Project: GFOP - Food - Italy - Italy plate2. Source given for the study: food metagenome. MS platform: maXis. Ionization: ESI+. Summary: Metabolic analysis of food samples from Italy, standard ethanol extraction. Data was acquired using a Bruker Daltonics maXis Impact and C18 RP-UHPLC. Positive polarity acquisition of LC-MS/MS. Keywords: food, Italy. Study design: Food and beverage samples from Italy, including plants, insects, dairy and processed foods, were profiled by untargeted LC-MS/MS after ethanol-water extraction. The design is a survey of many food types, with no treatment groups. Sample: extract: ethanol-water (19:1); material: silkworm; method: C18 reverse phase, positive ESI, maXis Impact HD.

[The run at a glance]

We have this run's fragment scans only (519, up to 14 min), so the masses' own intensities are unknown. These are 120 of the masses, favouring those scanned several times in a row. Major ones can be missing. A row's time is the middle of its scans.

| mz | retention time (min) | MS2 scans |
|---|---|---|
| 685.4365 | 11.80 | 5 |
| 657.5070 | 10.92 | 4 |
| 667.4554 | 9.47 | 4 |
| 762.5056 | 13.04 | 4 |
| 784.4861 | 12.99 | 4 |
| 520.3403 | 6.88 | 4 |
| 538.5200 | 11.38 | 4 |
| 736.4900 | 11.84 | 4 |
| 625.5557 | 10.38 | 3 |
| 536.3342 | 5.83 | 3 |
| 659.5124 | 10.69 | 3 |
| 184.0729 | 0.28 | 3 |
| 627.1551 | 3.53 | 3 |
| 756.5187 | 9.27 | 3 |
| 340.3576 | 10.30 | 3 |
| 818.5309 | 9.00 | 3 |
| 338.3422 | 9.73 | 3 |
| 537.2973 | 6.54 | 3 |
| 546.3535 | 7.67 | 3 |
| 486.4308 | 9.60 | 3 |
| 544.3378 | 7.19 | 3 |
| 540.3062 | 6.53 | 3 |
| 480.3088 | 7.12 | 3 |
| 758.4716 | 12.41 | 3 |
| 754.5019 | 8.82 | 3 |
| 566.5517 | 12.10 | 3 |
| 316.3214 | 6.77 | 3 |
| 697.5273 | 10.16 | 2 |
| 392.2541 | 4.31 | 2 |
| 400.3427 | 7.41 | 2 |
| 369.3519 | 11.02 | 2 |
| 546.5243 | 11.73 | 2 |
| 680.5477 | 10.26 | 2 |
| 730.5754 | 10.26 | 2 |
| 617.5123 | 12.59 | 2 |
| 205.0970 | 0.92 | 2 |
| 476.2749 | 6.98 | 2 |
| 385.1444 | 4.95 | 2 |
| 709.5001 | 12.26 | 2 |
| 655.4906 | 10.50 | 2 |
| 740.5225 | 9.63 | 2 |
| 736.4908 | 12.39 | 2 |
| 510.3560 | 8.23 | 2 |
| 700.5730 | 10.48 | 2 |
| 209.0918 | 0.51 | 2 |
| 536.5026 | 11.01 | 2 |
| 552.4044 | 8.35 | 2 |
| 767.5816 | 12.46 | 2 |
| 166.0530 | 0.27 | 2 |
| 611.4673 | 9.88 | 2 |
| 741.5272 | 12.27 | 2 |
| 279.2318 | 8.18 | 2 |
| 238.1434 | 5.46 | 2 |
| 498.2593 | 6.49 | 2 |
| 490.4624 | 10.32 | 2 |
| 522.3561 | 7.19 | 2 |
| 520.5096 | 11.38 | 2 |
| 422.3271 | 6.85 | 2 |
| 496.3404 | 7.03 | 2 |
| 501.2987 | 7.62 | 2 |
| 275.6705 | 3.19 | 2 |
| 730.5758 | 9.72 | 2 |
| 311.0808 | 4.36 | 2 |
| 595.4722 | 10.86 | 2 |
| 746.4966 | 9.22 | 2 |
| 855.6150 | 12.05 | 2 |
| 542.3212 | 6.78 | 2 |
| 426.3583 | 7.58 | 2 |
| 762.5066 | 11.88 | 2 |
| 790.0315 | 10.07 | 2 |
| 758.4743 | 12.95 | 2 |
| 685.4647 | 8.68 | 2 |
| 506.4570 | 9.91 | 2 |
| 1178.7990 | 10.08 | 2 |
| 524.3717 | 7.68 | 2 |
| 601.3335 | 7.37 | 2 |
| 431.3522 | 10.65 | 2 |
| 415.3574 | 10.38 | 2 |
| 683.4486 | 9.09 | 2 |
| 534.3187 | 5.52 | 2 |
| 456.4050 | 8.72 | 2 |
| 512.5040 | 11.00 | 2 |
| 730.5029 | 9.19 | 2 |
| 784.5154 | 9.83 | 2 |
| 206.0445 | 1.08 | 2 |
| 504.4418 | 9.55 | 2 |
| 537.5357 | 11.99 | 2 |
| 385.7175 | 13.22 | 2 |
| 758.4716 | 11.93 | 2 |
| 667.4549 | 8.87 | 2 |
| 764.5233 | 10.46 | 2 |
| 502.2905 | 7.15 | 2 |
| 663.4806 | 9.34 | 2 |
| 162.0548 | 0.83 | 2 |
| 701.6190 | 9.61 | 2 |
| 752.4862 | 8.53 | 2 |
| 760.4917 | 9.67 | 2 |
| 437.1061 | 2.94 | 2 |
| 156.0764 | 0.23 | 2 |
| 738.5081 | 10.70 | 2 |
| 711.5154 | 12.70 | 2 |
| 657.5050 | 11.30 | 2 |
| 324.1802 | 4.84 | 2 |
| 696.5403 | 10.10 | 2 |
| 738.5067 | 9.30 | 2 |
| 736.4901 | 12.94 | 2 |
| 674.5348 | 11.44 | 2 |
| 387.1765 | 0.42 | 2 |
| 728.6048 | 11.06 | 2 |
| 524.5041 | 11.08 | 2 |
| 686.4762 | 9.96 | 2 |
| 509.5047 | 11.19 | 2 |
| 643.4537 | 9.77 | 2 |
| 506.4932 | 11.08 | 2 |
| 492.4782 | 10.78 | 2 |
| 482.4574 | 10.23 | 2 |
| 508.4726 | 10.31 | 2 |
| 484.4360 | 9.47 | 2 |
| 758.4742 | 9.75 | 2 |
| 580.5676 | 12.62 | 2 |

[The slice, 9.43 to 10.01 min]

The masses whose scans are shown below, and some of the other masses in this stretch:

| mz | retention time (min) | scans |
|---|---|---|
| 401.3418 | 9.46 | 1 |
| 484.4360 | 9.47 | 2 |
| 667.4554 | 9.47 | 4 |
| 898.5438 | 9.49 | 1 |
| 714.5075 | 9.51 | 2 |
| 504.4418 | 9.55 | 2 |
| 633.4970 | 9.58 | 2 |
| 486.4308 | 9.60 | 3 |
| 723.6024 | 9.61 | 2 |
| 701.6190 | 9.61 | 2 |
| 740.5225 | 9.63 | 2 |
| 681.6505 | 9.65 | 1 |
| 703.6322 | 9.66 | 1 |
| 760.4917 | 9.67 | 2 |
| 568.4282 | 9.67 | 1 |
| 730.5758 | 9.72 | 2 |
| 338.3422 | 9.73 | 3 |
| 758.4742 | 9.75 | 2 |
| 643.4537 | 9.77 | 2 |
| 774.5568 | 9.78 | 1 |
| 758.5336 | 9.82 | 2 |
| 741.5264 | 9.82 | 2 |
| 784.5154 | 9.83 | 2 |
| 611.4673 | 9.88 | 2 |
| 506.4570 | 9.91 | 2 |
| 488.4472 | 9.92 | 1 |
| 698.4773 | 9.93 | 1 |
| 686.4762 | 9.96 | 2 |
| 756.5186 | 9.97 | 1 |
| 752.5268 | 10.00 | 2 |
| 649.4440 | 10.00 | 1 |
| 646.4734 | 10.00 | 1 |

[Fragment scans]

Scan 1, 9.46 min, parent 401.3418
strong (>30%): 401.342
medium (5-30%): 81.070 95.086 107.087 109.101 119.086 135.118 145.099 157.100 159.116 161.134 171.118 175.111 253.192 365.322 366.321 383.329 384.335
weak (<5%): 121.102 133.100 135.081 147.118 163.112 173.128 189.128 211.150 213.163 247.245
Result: Fragments: 383.329 C27H43O+, 175.111 C12H15O+. The ion is C27H45O2+.
Chance of each structure for C27H44O2 [M+H]+: 7-Oxocholesterol, CC(C)CCCC(C)C1CCC2C3C(=O)C=C4CC(O)CCC4(C)C3CCC12C 9%; alfacalcidol, C=C1C(=CC=C2CCCC3(C)C2CCC3C(C)CCCC(C)C)CC(O)CC1O 7%; Calcidiol, C=C1CCC(O)CC1=CC=C1CCCC2(C)C1CCC2C(C)CCCC(C)(C)O 3%; other 81%

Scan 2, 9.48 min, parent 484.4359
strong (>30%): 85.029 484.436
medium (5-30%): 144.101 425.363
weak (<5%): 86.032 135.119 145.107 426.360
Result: Level 3: CAR 22:0 | C29H57NO4 | [M+H]+. Branching and the place of the chain on the backbone are not determined.

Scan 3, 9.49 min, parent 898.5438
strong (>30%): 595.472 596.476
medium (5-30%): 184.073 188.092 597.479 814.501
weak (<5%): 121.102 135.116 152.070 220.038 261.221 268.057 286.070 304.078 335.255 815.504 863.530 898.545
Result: Ion formula probably C47H81NO13P+.

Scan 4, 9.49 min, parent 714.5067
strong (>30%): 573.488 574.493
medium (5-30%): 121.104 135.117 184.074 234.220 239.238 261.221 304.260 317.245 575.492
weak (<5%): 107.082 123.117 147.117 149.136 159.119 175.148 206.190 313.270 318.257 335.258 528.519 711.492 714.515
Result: The ion is C39H73NO8P+. Likely class: Glycerophospholipids.

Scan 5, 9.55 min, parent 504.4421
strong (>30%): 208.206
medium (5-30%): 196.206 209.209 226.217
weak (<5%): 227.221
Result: Fragments: 226.217 C14H28NO+, 208.206 C14H26N+, 196.206 C13H26N+. Tentatively the lipid Cer 32:4;O2 (C32H57NO3, [M+H]+).

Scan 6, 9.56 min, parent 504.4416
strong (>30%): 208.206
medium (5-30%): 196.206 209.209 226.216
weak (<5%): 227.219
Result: Tentatively the lipid Cer 32:4;O2 (C32H57NO3, [M+H]+).

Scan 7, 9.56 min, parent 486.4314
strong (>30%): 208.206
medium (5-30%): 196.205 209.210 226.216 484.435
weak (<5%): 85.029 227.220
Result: Probably Cer 32:4;O2, C32H57NO3, as [M+H-H2O]+.

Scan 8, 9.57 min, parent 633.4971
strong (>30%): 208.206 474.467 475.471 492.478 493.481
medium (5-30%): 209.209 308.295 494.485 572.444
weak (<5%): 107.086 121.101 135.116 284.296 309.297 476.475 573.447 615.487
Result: Precursor loses C2H8NO4P to 492.478. Probably PE-Cer 32:1;O2, C34H69N2O6P, as [M+H]+.

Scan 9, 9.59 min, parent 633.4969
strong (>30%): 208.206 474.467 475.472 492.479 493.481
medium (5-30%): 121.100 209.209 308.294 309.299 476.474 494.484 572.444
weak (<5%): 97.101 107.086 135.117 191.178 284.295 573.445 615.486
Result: Precursor loses C2H8NO4P to 492.479. Probably PE-Cer 32:1;O2, C34H69N2O6P, as [M+H]+.

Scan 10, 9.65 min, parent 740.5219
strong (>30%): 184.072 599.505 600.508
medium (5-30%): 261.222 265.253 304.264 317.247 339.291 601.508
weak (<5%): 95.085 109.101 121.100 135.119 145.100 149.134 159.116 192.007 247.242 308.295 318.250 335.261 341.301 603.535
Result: Assigned product ions: 599.505 C39H67O4+, 339.291 C21H39O3+, 317.247 C21H33O2+, 304.264 C20H34NO+, 265.253 C18H33O+, 184.072 C5H15NO4P+. The ion is C41H75NO8P+.

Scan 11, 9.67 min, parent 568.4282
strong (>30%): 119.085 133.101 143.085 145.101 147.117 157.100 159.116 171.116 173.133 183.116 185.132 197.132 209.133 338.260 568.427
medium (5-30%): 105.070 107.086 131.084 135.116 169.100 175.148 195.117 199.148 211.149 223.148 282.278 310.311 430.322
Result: Low-mass fragments fit 171.116 C13H15+, 159.116 C12H15+, 145.101 C11H13+, 133.101 C10H13+, 119.085 C9H11+.

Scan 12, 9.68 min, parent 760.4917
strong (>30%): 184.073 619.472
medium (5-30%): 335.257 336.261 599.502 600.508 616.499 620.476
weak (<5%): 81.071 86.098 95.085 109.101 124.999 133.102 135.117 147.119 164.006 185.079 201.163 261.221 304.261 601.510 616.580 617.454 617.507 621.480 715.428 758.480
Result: The ion is C43H71NO8P+.

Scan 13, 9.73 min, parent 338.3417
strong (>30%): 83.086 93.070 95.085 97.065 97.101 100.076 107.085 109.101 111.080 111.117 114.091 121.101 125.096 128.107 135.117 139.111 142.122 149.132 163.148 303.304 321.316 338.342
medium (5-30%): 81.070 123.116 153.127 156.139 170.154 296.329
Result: Assigned product ions: 149.132 C11H17+, 135.117 C10H15+, 97.101 C7H13+. [M+H]+ of FA 22:1 amide, C22H43NO; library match, given at the level the spectrum supports.

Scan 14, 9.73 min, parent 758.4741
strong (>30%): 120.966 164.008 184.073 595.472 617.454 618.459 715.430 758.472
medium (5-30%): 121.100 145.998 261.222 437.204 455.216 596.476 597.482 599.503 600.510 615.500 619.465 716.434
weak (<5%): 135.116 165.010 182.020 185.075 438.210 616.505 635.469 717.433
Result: The ion is C41H70NNaO8P+. Likely class: Glycerophospholipids.

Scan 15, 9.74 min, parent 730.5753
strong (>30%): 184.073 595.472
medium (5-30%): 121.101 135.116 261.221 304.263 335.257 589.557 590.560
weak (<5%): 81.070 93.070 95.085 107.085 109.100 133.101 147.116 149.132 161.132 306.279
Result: Precursor loses C2H8NO4P to 589.557. Ion formula probably C41H81NO7P+. Likely class: Glycerophospholipids.

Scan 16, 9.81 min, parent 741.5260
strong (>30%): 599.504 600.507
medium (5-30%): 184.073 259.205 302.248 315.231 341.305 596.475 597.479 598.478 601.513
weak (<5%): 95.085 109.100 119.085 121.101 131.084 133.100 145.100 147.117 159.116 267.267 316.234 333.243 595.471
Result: Ion formula probably C41H75NO8P+. Likely class: Glycerophospholipids. What was isolated is the M+1 isotope of that ion.

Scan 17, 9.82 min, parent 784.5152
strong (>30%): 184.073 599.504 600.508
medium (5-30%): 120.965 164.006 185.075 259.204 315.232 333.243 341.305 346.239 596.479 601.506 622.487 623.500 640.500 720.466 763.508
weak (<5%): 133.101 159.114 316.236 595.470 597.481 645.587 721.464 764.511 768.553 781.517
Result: [M+H]+ of PS 36:4, C42H74NO10P (rule-based lipid annotation).

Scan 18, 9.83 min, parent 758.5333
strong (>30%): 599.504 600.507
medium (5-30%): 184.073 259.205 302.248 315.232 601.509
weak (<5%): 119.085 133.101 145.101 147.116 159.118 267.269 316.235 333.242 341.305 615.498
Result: Ion formula probably C41H77NO9P+.

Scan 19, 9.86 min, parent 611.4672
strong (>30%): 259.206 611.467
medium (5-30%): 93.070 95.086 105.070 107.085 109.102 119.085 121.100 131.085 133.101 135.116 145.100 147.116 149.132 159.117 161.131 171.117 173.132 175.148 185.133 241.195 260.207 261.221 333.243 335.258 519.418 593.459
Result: The ion is C39H63O5+.

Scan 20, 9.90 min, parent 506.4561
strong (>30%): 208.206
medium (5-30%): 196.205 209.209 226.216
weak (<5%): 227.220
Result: Tentatively the lipid Cer 32:3;O2 (C32H59NO3, [M+H]+).

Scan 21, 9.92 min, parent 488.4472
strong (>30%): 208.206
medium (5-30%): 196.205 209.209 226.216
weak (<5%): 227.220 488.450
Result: Appears at about the same time as scan 20, and the two masses fit one molecule, C32H59NO3, as [M+H]+ there and [M+H-H2O]+ here. Tentatively the lipid Cer 32:3;O2 (C32H59NO3, [M+H-H2O]+).

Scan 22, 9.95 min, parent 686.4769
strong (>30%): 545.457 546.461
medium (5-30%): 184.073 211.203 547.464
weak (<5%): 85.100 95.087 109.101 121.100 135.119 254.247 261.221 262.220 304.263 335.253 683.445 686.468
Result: The ion is C37H69NO8P+. Likely class: Glycerophospholipids.

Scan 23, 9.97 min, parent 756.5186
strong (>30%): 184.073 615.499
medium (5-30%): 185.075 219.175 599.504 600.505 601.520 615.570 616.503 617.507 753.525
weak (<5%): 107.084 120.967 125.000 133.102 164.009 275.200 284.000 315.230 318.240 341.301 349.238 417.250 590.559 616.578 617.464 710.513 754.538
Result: Precursor loses C2H8NO4P to 615.499. Fragment formulas: 615.499 C39H67O5+, 601.520 C39H69O4+, 599.504 C39H67O4+, 219.175 C15H23O+, 184.073 C5H15NO4P+. Ion formula probably C41H75NO9P+. Likely class: Glycerophospholipids.

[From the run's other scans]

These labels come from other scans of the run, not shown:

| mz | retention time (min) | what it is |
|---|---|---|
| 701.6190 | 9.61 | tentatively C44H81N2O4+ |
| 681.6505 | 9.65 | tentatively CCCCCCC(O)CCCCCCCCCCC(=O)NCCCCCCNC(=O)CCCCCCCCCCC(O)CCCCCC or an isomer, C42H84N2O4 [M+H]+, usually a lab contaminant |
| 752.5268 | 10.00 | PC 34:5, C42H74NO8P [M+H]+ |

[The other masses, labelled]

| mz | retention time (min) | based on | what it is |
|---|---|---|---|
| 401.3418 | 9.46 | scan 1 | C27H45O2+ |
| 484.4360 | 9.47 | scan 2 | CAR 22:0, C29H57NO4 [M+H]+ |
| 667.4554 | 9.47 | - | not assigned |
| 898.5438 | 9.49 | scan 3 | tentatively C47H81NO13P+ |
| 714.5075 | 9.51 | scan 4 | C39H73NO8P+ |
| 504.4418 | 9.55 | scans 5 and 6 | tentatively Cer 32:4;O2, C32H57NO3 [M+H]+ |
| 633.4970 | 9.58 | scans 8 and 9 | likely PE-Cer 32:1;O2, C34H69N2O6P [M+H]+ |
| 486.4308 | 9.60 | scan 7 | likely Cer 32:4;O2, C32H57NO3 [M+H-H2O]+ |
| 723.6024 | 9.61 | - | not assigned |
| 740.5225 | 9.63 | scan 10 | C41H75NO8P+ |
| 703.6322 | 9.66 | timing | probably [M+Na]+ of the molecule that gives 681.6505 (C42H84N2O4), usually a lab contaminant |
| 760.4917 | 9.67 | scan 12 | C43H71NO8P+ |
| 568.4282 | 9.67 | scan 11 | not assigned |
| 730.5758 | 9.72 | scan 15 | tentatively C41H81NO7P+ |
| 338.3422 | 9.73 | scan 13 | putatively FA 22:1 amide, C22H43NO [M+H]+, usually a lab contaminant |
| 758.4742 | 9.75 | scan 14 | C41H70NNaO8P+ |
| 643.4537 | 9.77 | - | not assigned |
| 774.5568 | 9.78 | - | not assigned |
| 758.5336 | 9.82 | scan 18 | tentatively C41H77NO9P+ |
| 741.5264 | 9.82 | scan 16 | perhaps an isotope peak of C41H75NO8P+ |
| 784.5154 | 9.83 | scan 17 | PS 36:4, C42H74NO10P [M+H]+ |
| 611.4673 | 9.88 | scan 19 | C39H63O5+ |
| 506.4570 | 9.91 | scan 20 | tentatively Cer 32:3;O2, C32H59NO3 [M+H]+ |
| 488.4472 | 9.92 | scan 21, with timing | probably [M+H-H2O]+ of the molecule that gives 506.4570 (tentatively Cer 32:3;O2) |
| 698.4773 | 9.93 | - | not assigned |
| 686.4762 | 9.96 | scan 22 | C37H69NO8P+ |
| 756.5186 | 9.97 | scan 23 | tentatively C41H75NO9P+ |
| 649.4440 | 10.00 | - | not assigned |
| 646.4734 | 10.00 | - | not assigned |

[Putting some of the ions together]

- At 9.65 min, 2 masses probably come from one molecule, tentatively CCCCCCC(O)CCCCCCCCCCC(=O)NCCCCCCNC(=O)CCCCCCCCCCC(O)CCCCCC or an isomer (C42H84N2O4), usually a lab contaminant: 681.6505 [M+H]+ and 703.6322 [M+Na]+.
- At 9.91 min, 2 masses probably come from one molecule, tentatively Cer 32:3;O2 (C32H59NO3): 506.4570 [M+H]+ and 488.4472 [M+H-H2O]+.